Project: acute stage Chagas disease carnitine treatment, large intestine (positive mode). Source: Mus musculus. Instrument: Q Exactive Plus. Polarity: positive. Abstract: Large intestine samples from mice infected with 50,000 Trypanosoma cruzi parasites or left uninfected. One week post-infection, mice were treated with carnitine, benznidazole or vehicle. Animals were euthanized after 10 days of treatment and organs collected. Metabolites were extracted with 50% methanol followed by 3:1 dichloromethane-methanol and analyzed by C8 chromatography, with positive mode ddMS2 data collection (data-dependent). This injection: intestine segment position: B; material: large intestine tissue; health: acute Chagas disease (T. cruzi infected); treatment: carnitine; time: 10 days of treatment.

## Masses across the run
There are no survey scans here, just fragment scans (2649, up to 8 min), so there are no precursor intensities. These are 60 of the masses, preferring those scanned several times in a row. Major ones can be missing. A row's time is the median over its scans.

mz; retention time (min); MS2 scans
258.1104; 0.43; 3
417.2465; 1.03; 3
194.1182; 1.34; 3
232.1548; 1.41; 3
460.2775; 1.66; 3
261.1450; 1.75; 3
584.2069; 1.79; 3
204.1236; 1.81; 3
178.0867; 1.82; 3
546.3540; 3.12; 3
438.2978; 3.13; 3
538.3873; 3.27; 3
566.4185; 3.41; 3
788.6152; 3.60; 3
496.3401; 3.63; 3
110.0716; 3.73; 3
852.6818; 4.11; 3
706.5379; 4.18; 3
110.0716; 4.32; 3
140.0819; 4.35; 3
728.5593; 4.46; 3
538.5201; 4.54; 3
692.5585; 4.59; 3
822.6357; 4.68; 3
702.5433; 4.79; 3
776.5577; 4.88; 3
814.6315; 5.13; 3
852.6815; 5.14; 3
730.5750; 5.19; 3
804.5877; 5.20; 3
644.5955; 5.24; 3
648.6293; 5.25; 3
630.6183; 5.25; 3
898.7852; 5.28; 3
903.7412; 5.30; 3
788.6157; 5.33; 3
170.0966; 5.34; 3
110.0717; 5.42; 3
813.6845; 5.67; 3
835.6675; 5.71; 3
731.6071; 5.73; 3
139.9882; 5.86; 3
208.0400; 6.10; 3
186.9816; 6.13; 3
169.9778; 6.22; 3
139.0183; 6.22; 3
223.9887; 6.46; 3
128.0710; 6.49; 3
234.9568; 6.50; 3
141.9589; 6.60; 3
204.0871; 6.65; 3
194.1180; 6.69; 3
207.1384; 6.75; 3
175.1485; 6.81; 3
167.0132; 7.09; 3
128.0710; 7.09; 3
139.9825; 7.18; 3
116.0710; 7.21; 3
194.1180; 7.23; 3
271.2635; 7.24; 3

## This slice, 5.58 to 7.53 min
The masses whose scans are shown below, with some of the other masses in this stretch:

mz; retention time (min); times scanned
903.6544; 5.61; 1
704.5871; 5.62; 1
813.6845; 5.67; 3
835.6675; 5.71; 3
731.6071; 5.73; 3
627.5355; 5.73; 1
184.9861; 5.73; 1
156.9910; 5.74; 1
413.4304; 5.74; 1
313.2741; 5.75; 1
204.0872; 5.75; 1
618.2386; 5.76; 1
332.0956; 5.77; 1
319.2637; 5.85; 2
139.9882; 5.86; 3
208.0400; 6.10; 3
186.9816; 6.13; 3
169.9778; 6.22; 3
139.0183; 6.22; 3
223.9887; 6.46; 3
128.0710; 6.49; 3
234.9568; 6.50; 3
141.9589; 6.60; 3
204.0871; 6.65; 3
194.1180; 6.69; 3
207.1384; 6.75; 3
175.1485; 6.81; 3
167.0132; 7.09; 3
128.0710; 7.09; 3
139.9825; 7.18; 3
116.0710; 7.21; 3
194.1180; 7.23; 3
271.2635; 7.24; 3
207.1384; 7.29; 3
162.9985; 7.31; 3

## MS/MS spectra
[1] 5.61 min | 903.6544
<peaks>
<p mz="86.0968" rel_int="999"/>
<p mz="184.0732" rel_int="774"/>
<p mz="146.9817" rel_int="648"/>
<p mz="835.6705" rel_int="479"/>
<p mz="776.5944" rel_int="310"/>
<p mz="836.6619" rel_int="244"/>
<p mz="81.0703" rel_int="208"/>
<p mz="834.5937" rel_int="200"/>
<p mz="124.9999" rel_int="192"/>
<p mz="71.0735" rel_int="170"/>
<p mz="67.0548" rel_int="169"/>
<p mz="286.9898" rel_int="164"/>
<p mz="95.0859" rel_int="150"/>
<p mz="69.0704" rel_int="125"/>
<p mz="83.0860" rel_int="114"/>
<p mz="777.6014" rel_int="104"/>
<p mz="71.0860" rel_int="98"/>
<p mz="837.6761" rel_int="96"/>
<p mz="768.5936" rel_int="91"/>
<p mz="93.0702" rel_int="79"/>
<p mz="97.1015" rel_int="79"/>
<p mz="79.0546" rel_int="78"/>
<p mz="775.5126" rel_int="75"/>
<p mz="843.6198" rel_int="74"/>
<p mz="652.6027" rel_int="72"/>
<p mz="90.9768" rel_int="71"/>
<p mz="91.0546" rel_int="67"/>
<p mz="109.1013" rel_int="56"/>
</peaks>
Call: Small ions: 109.1013 C8H13+, 97.1015 C7H13+, 95.0859 C7H11+, 93.0702 C7H9+, 91.0546 C7H7+, 86.0968 C5H12N+, 83.0860 C6H11+, 81.0703 C6H9+, 79.0546 C6H7+, 71.0860 C5H11+, 69.0704 C5H9+, 67.0548 C5H7+. Formula: undetermined. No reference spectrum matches.

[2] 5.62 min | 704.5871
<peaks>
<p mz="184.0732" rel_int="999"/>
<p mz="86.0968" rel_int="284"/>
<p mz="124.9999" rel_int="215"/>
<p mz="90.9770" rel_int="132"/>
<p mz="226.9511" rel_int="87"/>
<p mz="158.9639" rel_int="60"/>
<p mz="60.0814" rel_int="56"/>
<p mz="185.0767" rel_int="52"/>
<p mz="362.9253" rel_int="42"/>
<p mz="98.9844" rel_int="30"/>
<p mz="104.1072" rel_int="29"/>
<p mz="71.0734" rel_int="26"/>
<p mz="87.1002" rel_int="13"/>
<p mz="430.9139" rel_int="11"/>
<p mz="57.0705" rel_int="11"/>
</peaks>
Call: Small ions: 86.0968 C5H12N+, 60.0814 C3H10N+. Formula: undetermined. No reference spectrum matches.

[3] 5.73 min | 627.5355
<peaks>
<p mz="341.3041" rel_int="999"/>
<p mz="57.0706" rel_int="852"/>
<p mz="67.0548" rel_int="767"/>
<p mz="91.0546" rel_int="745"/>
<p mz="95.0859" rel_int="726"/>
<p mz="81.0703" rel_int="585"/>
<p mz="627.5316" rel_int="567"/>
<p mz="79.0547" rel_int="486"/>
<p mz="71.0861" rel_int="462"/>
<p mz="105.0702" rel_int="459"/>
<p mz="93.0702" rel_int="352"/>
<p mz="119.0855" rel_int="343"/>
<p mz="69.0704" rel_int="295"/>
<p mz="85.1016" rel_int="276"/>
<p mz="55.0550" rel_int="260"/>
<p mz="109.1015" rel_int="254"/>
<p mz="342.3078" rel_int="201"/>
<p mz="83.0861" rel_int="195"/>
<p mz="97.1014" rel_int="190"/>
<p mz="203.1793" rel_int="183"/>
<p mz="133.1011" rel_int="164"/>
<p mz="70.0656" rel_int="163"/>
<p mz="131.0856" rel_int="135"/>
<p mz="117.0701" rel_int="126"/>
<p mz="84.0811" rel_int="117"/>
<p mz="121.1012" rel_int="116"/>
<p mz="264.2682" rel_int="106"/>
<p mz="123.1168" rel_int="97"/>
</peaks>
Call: Small ions: 133.1011 C10H13+, 131.0856 C10H11+, 123.1168 C9H15+, 121.1012 C9H13+, 119.0855 C9H11+, 117.0701 C9H9+, 109.1015 C8H13+, 105.0702 C8H9+, 97.1014 C7H13+, 95.0859 C7H11+, 93.0702 C7H9+, 91.0546 C7H7+, 85.1016 C6H13+, 84.0811 C5H10N+, 83.0861 C6H11+, 81.0703 C6H9+, 79.0547 C6H7+, 71.0861 C5H11+, 70.0656 C4H8N+, 69.0704 C5H9+, 67.0548 C5H7+, 57.0706 C4H9+, 55.0550 C4H7+. Formula: undetermined. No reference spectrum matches.

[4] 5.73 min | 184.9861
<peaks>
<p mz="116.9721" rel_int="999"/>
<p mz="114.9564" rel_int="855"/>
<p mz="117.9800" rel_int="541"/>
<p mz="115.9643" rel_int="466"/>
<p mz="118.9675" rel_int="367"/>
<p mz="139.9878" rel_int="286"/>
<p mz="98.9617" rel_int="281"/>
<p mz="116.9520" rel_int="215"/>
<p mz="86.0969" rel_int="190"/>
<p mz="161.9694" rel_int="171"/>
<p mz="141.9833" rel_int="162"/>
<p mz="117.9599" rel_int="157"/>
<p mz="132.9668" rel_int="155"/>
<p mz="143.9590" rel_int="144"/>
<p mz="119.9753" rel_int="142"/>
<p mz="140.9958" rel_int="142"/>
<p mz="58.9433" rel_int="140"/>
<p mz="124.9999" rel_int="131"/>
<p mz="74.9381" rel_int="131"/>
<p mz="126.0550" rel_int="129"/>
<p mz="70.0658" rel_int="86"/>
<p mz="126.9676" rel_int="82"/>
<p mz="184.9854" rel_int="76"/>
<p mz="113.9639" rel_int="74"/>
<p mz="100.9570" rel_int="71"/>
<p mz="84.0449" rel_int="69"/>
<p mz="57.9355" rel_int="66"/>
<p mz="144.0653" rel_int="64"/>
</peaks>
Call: Likely inorganic or metal-containing ion.

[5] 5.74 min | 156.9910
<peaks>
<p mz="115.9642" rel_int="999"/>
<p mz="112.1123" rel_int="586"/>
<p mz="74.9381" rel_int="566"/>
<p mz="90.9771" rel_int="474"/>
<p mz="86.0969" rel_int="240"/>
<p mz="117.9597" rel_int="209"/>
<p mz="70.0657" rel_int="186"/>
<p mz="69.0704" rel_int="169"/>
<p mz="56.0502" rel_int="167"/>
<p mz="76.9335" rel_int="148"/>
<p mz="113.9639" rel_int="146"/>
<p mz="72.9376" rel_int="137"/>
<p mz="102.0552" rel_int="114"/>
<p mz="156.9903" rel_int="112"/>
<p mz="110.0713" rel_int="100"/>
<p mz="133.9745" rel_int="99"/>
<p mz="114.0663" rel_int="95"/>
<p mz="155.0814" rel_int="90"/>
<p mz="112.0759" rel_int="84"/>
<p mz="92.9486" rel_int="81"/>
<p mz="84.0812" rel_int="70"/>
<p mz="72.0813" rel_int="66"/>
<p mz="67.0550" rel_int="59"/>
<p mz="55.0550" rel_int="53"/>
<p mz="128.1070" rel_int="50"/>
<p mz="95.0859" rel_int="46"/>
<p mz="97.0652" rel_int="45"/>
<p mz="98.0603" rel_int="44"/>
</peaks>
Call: Likely inorganic or metal-containing ion. This scan alone may not settle the call.

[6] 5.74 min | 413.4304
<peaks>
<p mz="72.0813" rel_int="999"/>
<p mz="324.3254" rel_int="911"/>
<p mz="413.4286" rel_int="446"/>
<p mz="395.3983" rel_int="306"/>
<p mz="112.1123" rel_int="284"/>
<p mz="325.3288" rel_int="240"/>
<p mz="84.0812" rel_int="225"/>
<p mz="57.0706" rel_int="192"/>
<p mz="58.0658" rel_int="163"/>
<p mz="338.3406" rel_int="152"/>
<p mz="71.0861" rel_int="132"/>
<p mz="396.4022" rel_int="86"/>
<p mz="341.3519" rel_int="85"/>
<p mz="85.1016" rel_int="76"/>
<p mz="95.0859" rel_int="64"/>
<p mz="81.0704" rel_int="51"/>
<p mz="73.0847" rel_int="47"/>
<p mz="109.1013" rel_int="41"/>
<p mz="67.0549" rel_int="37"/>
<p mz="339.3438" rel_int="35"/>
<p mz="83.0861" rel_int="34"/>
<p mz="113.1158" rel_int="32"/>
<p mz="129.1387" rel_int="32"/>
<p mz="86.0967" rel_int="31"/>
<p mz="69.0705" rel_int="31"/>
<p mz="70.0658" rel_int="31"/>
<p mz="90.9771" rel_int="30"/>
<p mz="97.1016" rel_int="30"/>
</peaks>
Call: Small ions: 112.1123 C7H14N+, 95.0859 C7H11+, 85.1016 C6H13+, 84.0812 C5H10N+, 81.0704 C6H9+, 72.0813 C4H10N+, 71.0861 C5H11+, 58.0658 C3H8N+, 57.0706 C4H9+. Formula: undetermined. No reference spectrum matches.

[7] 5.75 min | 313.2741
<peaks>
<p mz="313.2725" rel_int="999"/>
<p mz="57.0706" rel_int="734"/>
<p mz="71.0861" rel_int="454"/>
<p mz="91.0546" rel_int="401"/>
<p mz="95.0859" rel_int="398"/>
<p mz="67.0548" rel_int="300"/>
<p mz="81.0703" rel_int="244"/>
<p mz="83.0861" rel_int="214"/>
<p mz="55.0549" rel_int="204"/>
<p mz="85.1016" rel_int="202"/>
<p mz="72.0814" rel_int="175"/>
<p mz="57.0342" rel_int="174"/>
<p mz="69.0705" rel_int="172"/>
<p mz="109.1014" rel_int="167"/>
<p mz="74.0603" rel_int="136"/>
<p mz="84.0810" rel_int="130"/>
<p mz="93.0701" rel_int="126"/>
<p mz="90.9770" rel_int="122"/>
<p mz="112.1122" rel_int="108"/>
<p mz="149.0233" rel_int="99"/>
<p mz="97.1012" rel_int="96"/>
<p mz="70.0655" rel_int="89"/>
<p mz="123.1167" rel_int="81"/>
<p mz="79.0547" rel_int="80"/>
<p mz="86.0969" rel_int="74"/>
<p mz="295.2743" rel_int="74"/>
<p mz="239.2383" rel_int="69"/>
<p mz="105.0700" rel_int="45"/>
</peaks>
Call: Small ions: 123.1167 C9H15+, 112.1122 C7H14N+, 109.1014 C8H13+, 105.0700 C8H9+, 97.1012 C7H13+, 95.0859 C7H11+, 93.0701 C7H9+, 91.0546 C7H7+, 86.0969 C5H12N+, 85.1016 C6H13+, 84.0810 C5H10N+, 83.0861 C6H11+, 81.0703 C6H9+, 79.0547 C6H7+, 74.0603 C3H8NO+, 72.0814 C4H10N+, 71.0861 C5H11+, 70.0655 C4H8N+, 69.0705 C5H9+, 67.0548 C5H7+, 57.0706 C4H9+, 57.0342 C3H5O+, 55.0549 C4H7+. Formula: undetermined. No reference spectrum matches.

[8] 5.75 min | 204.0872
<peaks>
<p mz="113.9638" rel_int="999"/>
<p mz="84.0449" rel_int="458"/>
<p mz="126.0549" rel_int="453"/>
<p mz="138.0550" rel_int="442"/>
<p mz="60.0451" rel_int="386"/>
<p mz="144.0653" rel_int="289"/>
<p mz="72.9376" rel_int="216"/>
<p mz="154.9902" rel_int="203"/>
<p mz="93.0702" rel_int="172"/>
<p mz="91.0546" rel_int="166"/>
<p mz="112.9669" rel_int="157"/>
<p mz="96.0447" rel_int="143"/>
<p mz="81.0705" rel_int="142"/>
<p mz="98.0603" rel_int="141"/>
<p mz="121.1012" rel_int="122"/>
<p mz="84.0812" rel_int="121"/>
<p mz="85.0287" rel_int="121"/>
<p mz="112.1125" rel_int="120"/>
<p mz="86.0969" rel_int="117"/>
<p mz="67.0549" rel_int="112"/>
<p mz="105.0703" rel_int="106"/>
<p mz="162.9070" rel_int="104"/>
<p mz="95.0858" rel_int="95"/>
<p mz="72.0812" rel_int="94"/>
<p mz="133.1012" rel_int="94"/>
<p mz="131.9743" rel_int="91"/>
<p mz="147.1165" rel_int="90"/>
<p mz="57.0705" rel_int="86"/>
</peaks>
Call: Ion formula probably C8H14NO5+.
Peak formulas, by exact mass:
- 57.0705: C4H9+
- 60.0451: C2H6NO+
- 67.0549: C5H7+
- 72.0812: C4H10N+
- 81.0705: C6H9+
- 84.0449: C4H6NO+
- 84.0812: C5H10N+
- 85.0287: C4H5O2+
- 86.0969: C5H12N+
- 91.0546: C7H7+
- 93.0702: C7H9+
- 95.0858: C7H11+
- 96.0447: C5H6NO+
- 98.0603: C5H8NO+
- 126.0549: C6H8NO2+
- 138.0550: C7H8NO2+
- 144.0653: C6H10NO3+

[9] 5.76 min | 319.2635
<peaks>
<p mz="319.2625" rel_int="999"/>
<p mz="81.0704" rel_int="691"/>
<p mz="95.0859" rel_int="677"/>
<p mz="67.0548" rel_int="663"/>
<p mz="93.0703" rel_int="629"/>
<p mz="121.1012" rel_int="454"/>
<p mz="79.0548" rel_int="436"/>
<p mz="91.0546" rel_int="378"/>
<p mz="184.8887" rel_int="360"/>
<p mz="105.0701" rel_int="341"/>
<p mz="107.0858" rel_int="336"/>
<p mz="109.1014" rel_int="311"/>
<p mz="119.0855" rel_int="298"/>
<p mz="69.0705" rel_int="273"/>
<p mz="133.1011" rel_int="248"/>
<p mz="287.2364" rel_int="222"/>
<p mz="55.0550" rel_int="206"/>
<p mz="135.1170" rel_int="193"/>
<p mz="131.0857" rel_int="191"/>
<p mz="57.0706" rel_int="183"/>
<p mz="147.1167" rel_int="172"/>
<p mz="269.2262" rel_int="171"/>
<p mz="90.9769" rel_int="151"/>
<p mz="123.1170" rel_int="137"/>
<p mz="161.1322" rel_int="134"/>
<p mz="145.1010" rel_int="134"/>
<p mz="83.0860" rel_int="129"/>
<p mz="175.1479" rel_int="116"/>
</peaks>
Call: Tentatively the lipid FA 20:3;O methyl ester (C21H36O3, [M+H-H2O]+).
Peak formulas, by exact mass:
- 55.0550: C4H7+
- 57.0706: C4H9+
- 67.0548: C5H7+
- 69.0705: C5H9+
- 79.0548: C6H7+
- 81.0704: C6H9+
- 83.0860: C6H11+
- 91.0546: C7H7+
- 93.0703: C7H9+
- 95.0859: C7H11+
- 105.0701: C8H9+
- 107.0858: C8H11+
- 109.1014: C8H13+
- 119.0855: C9H11+
- 121.1012: C9H13+
- 123.1170: C9H15+
- 131.0857: C10H11+
- 133.1011: C10H13+
- 135.1170: C10H15+
- 145.1010: C11H13+
- 147.1167: C11H15+
- 161.1322: C12H17+
- 175.1479: C13H19+
- 269.2262: C20H29+
- 287.2364: C20H31O+
- 319.2625: C21H35O2+ precursor

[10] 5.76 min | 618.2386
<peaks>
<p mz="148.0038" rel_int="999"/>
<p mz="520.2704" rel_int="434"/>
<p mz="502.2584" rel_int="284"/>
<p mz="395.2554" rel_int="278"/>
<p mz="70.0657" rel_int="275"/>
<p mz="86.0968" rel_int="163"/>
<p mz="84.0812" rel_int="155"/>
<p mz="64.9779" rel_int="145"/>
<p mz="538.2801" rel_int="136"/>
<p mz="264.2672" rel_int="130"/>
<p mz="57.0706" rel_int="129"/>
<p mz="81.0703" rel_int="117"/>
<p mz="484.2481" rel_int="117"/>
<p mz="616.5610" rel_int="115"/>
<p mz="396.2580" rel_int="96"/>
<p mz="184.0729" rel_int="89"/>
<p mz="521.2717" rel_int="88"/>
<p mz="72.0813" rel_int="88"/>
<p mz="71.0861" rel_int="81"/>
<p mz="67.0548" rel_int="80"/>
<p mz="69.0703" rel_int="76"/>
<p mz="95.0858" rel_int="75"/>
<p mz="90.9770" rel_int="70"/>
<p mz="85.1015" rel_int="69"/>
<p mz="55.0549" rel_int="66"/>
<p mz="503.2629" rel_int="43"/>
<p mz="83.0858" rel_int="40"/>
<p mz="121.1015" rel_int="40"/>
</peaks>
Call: [M+Na]+ of C26H45NO10S2; a weak lead is 3-Sulfocholyltaurine, CC(CCC(=O)NCCS(=O)(=O)O)C1CCC2C3C(O)CC4CC(OS(=O)(=O)O)CCC4(C)C3CC(O)C12C or something close to it. Class: Steroids and steroid derivatives.
Possible structures for C26H45NO10S2 [M+Na]+ (probability):
- 3-Sulfocholyltaurine, CC(CCC(=O)NCCS(=O)(=O)O)C1CCC2C3C(O)CC4CC(OS(=O)(=O)O)CCC4(C)C3CC(O)C12C: 18%
- CC(CCC(=O)NCCS(=O)(=O)O)C1CCC2C3C(OS(=O)(=O)O)CC4CC(O)CCC4(C)C3CC(O)C12C: 5%
- not listed: 77%
Peak formulas, by exact mass:
- 55.0549: C4H7+
- 57.0706: C4H9+
- 67.0548: C5H7+
- 69.0703: C5H9+
- 70.0657: C4H8N+
- 71.0861: C5H11+
- 72.0813: C4H10N+
- 81.0703: C6H9+
- 83.0858: C6H11+
- 84.0812: C5H10N+
- 85.1015: C6H13+
- 86.0968: C5H12N+
- 95.0858: C7H11+
- 264.2672: C16H35NNa+
- 520.2704: C26H43NNaO6S+
- 538.2801: C26H45NNaO7S+

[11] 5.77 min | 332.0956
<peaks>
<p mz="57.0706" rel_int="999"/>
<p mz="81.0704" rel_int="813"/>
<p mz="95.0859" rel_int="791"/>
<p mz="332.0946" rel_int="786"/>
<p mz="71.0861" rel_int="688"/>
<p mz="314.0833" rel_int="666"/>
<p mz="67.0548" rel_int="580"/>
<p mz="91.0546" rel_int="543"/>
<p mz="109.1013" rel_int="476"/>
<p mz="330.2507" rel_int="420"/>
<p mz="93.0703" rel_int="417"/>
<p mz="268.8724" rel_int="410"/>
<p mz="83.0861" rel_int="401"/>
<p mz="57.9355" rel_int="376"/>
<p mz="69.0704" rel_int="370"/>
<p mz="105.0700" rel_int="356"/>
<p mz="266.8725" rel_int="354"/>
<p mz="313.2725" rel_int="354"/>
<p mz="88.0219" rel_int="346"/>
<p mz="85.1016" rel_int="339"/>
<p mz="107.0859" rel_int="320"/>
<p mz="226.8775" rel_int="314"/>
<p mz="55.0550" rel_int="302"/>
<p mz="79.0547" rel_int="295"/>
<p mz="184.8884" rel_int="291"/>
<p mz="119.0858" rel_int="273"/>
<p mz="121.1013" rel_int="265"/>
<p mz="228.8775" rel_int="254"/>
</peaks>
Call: Ion formula probably C11H19NNaO9+. This scan alone may not settle the call.
Possible structures for C11H19NO9 [M+Na]+ (probability):
- N-acetylneuraminate, CC(=O)NC1C(O)CC(O)(C(=O)O)OC1C(O)C(O)CO: 19%
- Aceneuramic acid, CC(=O)NC(C(O)CC(=O)C(=O)O)C(O)C(O)C(O)CO: 9%
- CC(=O)NC1C(O)CC(O)(C(=O)O)OC(C(O)CO)C1O: 5%
- CC(=O)NC(O)(CC(=O)C(=O)O)CC(O)C(O)C(O)CO: 5%
- not listed: 62%
Peak formulas, by exact mass:
- 55.0550: C4H7+
- 57.0706: C4H9+
- 67.0548: C5H7+
- 69.0704: C5H9+
- 71.0861: C5H11+
- 79.0547: C6H7+
- 81.0704: C6H9+
- 83.0861: C6H11+
- 85.1016: C6H13+
- 91.0546: C7H7+
- 93.0703: C7H9+
- 95.0859: C7H11+
- 105.0700: C8H9+
- 107.0859: C8H11+
- 109.1013: C8H13+
- 119.0858: C9H11+
- 121.1013: C9H13+
- 332.0946: C11H19NNaO9+ precursor

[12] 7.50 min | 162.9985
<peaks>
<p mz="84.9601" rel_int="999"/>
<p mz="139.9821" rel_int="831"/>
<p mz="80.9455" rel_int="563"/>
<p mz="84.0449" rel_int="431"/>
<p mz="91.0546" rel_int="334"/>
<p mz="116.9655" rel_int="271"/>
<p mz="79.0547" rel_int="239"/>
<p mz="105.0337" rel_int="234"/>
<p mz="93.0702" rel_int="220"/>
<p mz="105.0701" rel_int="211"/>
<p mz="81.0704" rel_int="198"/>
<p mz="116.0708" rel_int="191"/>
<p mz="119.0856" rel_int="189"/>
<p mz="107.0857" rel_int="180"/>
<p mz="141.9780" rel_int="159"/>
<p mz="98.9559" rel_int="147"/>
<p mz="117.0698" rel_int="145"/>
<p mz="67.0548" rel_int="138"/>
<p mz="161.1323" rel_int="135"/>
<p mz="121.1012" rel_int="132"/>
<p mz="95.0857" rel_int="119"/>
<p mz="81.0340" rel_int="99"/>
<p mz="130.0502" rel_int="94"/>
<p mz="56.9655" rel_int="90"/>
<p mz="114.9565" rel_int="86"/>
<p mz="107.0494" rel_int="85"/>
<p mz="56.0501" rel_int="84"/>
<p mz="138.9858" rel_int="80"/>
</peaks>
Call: Likely inorganic or metal-containing ion. This scan alone may not settle the call.

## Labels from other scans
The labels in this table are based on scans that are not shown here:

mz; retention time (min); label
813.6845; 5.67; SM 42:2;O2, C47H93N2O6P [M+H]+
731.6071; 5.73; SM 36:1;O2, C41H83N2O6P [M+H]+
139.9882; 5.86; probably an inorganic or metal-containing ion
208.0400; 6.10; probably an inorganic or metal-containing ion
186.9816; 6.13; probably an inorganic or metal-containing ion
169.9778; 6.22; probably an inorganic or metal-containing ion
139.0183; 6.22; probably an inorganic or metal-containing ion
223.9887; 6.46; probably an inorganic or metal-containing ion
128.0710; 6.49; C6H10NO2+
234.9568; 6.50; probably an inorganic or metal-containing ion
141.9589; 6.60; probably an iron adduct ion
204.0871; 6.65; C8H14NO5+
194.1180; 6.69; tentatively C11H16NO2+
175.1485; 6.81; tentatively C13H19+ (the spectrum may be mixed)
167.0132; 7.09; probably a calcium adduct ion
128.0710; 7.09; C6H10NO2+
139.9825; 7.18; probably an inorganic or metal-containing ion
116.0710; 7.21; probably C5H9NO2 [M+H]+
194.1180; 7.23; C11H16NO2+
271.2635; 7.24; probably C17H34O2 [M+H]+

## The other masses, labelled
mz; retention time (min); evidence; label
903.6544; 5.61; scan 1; no label
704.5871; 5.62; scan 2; no label
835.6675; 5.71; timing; probably [M+Na]+ of the molecule that gives 813.6845 (SM 42:2;O2)
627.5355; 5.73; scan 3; no label
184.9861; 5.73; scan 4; probably an inorganic or metal-containing ion
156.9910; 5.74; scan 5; probably an inorganic or metal-containing ion
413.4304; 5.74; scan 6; no label
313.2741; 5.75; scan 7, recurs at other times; no label (perhaps background, or a peak's tail)
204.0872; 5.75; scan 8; tentatively C8H14NO5+
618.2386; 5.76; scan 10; tentatively 3-Sulfocholyltaurine or an isomer, C26H45NO10S2 [M+Na]+
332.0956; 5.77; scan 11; tentatively C11H19NNaO9+
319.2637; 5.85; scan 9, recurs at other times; tentatively FA 20:3;O methyl ester, C21H36O3 [M+H-H2O]+ (perhaps background, or a peak's tail)
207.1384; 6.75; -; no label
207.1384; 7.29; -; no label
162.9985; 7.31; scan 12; probably an inorganic or metal-containing ion

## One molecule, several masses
- At 5.67 min, 2 masses probably come from one molecule, SM 42:2;O2 (C47H93N2O6P): 813.6845 [M+H]+ and 835.6675 [M+Na]+.